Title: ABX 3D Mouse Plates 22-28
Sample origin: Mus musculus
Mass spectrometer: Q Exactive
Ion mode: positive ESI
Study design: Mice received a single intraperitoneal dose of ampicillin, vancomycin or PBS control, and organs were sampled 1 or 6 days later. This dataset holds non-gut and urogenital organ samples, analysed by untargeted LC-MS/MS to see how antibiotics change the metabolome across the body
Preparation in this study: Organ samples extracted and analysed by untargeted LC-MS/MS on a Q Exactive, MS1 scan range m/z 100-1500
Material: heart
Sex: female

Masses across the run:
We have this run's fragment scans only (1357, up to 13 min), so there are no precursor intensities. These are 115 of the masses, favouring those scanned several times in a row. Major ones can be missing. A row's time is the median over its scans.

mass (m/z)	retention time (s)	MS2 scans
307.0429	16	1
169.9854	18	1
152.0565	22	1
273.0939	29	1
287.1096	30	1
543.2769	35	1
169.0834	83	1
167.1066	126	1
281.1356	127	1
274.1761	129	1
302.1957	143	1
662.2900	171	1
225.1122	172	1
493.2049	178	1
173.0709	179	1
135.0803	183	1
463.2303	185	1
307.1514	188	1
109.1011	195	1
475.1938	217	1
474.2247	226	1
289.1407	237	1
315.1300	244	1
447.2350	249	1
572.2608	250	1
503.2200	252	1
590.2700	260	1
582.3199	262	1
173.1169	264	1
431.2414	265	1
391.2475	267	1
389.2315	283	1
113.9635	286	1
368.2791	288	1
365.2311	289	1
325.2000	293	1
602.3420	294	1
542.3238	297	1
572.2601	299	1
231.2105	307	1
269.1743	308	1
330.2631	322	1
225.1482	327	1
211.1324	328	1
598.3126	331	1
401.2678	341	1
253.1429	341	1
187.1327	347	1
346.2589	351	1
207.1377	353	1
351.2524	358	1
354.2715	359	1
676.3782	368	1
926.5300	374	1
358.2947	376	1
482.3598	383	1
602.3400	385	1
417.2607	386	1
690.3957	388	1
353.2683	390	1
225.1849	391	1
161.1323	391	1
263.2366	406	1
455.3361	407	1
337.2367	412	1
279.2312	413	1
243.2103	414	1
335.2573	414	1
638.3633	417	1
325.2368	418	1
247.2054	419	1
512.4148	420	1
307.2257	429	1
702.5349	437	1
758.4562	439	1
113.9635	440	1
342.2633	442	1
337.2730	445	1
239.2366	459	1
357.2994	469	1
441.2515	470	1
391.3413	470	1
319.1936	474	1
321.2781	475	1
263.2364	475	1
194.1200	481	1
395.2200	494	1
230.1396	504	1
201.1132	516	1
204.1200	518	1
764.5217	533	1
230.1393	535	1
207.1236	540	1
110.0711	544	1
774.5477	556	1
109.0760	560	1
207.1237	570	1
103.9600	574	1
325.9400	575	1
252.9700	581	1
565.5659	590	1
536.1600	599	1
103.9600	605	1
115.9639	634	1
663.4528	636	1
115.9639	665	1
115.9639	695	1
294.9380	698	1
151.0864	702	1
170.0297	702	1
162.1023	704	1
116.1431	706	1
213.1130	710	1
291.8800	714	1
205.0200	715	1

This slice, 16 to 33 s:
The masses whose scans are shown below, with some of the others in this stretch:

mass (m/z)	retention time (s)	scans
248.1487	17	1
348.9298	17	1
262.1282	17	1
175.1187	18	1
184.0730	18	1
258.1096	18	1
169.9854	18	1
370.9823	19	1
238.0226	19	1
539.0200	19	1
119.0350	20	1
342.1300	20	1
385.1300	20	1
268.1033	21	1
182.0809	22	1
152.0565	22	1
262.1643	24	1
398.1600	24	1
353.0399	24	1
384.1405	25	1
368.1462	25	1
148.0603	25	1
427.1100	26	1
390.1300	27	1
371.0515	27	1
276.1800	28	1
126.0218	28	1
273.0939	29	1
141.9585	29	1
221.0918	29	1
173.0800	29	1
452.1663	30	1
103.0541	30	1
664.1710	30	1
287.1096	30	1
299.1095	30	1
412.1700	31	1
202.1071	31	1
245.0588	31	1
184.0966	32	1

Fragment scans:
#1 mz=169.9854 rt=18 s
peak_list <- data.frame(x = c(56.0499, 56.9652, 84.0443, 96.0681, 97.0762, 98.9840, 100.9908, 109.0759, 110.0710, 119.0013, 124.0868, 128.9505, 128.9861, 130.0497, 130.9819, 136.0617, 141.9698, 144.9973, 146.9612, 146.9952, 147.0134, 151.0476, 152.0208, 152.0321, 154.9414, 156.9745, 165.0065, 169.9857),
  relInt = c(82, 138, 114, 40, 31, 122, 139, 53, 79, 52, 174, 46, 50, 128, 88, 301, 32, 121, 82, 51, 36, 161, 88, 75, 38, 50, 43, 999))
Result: Reads as inorganic or metal-containing ion. This scan alone may not settle the call. Estimated probability 0.78.

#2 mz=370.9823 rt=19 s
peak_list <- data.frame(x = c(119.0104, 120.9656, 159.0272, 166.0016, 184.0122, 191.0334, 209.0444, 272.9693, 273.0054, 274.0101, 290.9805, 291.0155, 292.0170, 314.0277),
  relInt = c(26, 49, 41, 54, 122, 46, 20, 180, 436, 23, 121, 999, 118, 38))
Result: Reads as inorganic or metal-containing ion. This scan alone may not settle the call. Estimated probability 0.72.

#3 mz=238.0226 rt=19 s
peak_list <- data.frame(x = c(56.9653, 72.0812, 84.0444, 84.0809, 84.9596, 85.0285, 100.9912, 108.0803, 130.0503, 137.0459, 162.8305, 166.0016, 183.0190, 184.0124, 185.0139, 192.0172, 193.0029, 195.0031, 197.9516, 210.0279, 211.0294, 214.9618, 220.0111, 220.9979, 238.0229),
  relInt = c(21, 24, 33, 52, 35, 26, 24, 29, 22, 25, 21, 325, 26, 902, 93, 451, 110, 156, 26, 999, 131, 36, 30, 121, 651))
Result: Reads as metal adduct ion. Estimated probability 0.56.

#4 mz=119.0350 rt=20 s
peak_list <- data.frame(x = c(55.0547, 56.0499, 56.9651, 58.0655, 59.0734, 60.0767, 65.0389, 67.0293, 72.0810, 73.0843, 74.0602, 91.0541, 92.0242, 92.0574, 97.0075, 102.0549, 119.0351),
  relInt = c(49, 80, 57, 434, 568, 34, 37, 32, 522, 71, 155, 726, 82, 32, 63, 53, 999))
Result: Composition C5H3N4+; not identified further. Another ion of the same compound would help confirm this.

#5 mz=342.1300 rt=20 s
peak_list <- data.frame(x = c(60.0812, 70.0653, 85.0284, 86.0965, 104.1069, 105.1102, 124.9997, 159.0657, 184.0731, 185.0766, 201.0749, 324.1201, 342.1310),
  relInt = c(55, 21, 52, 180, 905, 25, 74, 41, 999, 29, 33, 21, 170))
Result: C12H25NO8P+; most likely C12H24NO8P as [M+H]+. No structure assigned. Estimated probability 0.84.
Possible structures (probability):
- CC(=O)OCC(COP(=O)([O-])OCC[N+](C)(C)C)OC(C)=O as [M+H]+ (48%)
- CC(=O)OC(C)C(=O)OCCOP(=O)(O)OCC[N+](C)(C)C as [M+H]+ (6%)
- something else (46%)
Peak assignments:
- 60.0812 C3H10N+
- 85.0284 C4H5O2+
- 86.0965 C5H12N+
- 104.1069 C5H14NO+
- 124.9997 C2H6O4P+
- 159.0657 C7H11O4+
- 184.0731 C5H15NO4P+
- 342.1310 C12H25NO8P+ precursor

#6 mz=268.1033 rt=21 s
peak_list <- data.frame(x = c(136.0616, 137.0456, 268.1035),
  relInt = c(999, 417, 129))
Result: Likely Adenosine, Nc1ncnc2c1ncn2C1OC(CO)C(O)C1O (C10H13N5O4, [M+H]+). Estimated probability 0.83.
Possible structures for C10H13N5O4 [M+H]+ (probability):
- Adenosine, Nc1ncnc2c1ncn2C1OC(CO)C(O)C1O (83%)
- something else (17%)
Peak assignments:
- 136.0616 C5H6N5+ protonated adenine
- 137.0456 C5H5N4O+
- 268.1035 C10H14N5O4+ precursor

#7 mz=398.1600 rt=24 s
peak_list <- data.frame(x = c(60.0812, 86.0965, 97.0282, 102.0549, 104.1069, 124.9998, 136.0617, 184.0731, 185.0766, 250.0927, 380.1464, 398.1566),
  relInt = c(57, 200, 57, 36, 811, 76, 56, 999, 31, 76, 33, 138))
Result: Fragments with one fitting formula: 136.0617 C5H6N5+, 104.1069 C5H14NO+, 97.0282 C5H5O2+, 86.0965 C5H12N+, 60.0812 C3H10N+.

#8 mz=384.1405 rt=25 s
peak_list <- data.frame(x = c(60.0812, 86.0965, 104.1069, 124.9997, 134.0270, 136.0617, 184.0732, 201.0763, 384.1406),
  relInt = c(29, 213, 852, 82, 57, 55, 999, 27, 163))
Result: A weak lead: LPC 6:2;O2, C14H26NO9P, [M+H]+. Estimated probability 0.69.
Peak assignments:
- 86.0965 C5H12N+
- 104.1069 C5H14NO+
- 124.9997 C2H6O4P+
- 184.0732 C5H15NO4P+
- 384.1406 C14H27NO9P+ precursor

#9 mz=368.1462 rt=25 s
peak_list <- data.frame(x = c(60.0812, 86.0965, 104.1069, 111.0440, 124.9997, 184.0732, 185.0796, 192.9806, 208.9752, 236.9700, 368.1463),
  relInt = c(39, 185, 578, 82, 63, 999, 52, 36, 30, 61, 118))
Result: Tentative composition C14H27NO8P+. Another ion of the same compound would help confirm this. Estimated probability 0.69.
Peak assignments:
- 86.0965 C5H12N+
- 104.1069 C5H14NO+
- 111.0440 C6H7O2+
- 124.9997 C2H6O4P+
- 184.0732 C5H15NO4P+
- 368.1463 C14H27NO8P+ precursor

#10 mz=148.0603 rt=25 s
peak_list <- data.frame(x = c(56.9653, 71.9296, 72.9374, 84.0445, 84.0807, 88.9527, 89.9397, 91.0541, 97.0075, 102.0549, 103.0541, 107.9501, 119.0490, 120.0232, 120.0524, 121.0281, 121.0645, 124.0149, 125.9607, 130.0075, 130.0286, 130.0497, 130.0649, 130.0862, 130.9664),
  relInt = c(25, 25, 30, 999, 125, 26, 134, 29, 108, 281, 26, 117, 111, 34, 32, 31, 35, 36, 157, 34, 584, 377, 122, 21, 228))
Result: Likely glutamic acid, NC(CCC(=O)O)C(=O)O (C5H9NO4, [M+H]+).

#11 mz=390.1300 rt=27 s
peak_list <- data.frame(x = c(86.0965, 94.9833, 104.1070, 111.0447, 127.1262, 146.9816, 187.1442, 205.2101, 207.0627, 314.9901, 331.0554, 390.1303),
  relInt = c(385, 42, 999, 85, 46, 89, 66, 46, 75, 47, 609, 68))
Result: Fragments with one fitting formula: 104.1070 C5H14NO+, 86.0965 C5H12N+.

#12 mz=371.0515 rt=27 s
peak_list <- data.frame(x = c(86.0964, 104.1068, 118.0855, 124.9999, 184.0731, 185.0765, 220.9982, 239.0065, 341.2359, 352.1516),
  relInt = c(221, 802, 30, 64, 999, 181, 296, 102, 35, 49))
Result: Candidate ion formulas, none certain: C12H16N2NaO8S+, score 0.80. If right, neutral C12H16N2O8S, [M+Na]+. Under C12H16N2NaO8S+: fragment formulas: 220.9982 C7H6N2NaO3S+, 86.0964 C5H12N+.

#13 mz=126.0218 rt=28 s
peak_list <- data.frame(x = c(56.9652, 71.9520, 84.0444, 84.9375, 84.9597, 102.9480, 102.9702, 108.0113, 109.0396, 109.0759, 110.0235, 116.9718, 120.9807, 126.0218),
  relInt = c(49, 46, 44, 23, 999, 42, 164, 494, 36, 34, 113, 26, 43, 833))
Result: C2H7NO3S, seen as [M+H]+; assigned to Taurine, NCCS(=O)(=O)O.

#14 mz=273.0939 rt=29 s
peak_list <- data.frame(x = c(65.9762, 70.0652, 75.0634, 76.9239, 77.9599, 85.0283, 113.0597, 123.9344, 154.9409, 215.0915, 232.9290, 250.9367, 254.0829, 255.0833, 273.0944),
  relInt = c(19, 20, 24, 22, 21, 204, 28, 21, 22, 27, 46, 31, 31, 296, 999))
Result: Tentative composition C10H18NaO7+. Another ion of the same compound would help confirm this. Estimated probability 0.65.
Peak assignments:
- 85.0283 C4H5O2+
- 113.0597 C6H9O2+
- 215.0915 C10H15O5+
- 255.0833 C10H16NaO6+ (H2O lost)
- 273.0944 C10H18NaO7+ precursor

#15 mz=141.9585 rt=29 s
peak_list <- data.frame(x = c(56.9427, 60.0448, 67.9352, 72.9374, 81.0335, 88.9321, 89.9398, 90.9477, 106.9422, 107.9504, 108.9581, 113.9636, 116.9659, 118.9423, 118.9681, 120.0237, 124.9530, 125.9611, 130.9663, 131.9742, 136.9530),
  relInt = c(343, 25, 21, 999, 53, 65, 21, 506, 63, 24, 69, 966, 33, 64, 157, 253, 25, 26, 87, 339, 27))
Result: Reads as inorganic or metal-containing ion. Estimated probability 0.80.

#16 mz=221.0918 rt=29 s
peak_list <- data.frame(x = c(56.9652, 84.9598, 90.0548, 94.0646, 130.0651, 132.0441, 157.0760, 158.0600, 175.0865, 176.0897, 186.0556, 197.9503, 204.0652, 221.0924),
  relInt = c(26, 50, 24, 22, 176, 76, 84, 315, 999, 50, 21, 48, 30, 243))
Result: [M+H]+ of C11H12N2O3; best candidate, uncertain: Oxindolylalanine, NC(CC1C(=O)Nc2ccccc21)C(=O)O. Estimated probability 0.64.
Possible structures for C11H12N2O3 [M+H]+ (probability):
- Oxindolylalanine, NC(CC1C(=O)Nc2ccccc21)C(=O)O (64%)
- O=C(O)C1CC2c3ccccc3NOC2N1 (4%)
- 2-(3-amino-2-oxo-3,4-dihydro-1H-quinolin-4-yl)acetic acid, NC1C(=O)Nc2ccccc2C1CC(=O)O (4%)
- O=C(O)C1CC2(O)c3ccccc3NC2N1 (3%)
- something else (25%)
Peak assignments:
- 130.0651 C9H8N+ (C2H5NO3 lost)
- 132.0441 C8H6NO+ (C3H7NO2 lost)
- 157.0760 C10H9N2+ (CH2O2 + H2O lost)
- 158.0600 C10H8NO+ (CH5NO2 lost)
- 175.0865 C10H11N2O+ (CH2O2 lost)
- 221.0924 C11H13N2O3+ precursor

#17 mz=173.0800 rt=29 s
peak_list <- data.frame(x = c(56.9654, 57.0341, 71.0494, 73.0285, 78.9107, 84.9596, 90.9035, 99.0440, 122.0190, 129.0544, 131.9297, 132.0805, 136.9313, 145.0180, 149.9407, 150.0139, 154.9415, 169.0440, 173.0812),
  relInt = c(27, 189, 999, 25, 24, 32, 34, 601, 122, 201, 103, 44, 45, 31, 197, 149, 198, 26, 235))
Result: Composition C8H13O4+; not identified further. Estimated probability 0.99.
Possible structures for C8H14O5 [M+H-H2O]+ (probability):
- 2,3-dihydroxypropyl 5-oxopentanoate, O=CCCCC(=O)OCC(O)CO (22%)
- 1,3-dihydroxypropan-2-yl 4-oxopentanoate, CC(=O)CCC(=O)OC(CO)CO (3%)
- something else (75%)
Peak assignments:
- 57.0341 C3H5O+
- 71.0494 C4H7O+
- 99.0440 C5H7O2+ (C3H6O2 lost)
- 129.0544 C6H9O3+ (C2H4O lost)
- 173.0812 C8H13O4+ precursor

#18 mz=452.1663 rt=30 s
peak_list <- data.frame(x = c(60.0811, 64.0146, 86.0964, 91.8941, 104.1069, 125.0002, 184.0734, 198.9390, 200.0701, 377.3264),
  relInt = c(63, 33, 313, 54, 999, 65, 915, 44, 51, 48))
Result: Candidate ion formulas, none certain: C18H31NO10P+, score 0.25; C23H27NNaO7+, score 0.14. Fragments with one fitting formula: 104.1069 C5H14NO+, 86.0964 C5H12N+, 60.0811 C3H10N+.

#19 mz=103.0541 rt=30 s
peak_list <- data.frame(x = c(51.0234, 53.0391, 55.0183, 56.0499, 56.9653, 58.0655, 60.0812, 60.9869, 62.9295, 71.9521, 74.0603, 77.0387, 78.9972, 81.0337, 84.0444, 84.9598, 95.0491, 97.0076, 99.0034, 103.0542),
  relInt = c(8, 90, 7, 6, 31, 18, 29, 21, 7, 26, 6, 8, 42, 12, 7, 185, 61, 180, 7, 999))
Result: Composition C8H7+; not identified further. This scan alone may not settle the call.

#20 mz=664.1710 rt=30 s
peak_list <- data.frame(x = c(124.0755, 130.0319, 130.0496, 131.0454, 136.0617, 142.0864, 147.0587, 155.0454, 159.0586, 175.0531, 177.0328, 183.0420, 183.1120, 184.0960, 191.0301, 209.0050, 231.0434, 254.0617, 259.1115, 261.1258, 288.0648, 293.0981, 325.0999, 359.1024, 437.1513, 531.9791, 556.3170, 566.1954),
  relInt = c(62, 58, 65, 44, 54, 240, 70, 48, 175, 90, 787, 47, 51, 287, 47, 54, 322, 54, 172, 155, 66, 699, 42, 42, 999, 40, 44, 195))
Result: Neutral losses: H3PO4 to 566.1954. Fragments with one fitting formula: 142.0864 C7H12NO2+, 136.0617 C5H6N5+, 130.0496 C5H8NO3+, 124.0755 C7H10NO+.

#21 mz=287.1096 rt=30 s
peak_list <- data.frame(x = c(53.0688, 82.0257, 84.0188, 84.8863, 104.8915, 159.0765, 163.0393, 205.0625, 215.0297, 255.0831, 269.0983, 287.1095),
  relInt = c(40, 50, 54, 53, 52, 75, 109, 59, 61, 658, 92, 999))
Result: Tentative composition C11H20NaO7+. Estimated probability 0.87.
Peak assignments:
- 163.0393 C9H7O3+
- 255.0831 C10H16NaO6+ (CH4O lost)
- 269.0983 C11H18NaO6+ (H2O lost)
- 287.1095 C11H20NaO7+ precursor

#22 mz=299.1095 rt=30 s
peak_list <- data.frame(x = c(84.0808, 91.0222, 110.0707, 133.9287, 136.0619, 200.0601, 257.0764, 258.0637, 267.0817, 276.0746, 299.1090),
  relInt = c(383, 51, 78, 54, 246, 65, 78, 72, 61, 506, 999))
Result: Fragments with one fitting formula: 136.0619 C5H6N5+, 110.0707 C5H8N3+, 84.0808 C5H10N+.

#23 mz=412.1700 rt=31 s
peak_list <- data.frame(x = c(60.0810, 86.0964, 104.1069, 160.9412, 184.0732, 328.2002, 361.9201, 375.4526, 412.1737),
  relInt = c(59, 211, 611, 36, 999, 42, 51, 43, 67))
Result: A weak lead: LPC 8:2;O2, C16H30NO9P, [M+H]+. Estimated probability 0.62.
Peak assignments:
- 60.0810 C3H10N+
- 86.0964 C5H12N+
- 104.1069 C5H14NO+
- 184.0732 C5H15NO4P+
- 412.1737 C16H31NO9P+ precursor

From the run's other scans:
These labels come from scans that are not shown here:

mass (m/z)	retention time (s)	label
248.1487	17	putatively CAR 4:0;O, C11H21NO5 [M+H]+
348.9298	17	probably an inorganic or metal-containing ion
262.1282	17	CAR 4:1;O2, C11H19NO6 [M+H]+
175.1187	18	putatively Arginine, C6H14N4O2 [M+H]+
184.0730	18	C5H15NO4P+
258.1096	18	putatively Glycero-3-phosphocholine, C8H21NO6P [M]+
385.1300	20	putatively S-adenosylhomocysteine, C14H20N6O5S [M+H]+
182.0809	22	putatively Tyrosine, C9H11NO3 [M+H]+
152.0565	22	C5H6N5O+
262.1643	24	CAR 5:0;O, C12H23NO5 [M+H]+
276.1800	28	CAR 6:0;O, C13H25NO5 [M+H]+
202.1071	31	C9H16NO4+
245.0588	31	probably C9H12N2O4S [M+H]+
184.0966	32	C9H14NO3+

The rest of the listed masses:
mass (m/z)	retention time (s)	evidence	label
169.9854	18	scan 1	probably an inorganic or metal-containing ion
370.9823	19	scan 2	probably an inorganic or metal-containing ion
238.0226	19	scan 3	probably a metal adduct ion
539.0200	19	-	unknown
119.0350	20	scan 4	probably C5H3N4+
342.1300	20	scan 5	probably C12H24NO8P [M+H]+
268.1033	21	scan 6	likely Adenosine, C10H13N5O4 [M+H]+
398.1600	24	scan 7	unknown
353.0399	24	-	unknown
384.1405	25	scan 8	tentatively LPC 6:2;O2, C14H26NO9P [M+H]+
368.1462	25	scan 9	tentatively C14H27NO8P+
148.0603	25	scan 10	likely glutamic acid, C5H9NO4 [M+H]+
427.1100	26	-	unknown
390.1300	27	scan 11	unknown
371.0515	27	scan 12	unknown
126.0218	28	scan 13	likely Taurine, C2H7NO3S [M+H]+
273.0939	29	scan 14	tentatively C10H18NaO7+
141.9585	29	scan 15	probably an inorganic or metal-containing ion
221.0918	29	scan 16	tentatively Oxindolylalanine, C11H12N2O3 [M+H]+
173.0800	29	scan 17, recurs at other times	C8H13O4+ (perhaps background, or a peak's tail)
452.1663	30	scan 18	unknown
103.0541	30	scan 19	probably C8H7+
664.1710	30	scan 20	unknown
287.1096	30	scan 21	tentatively C11H20NaO7+
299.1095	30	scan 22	unknown
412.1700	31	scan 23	tentatively LPC 8:2;O2, C16H30NO9P [M+H]+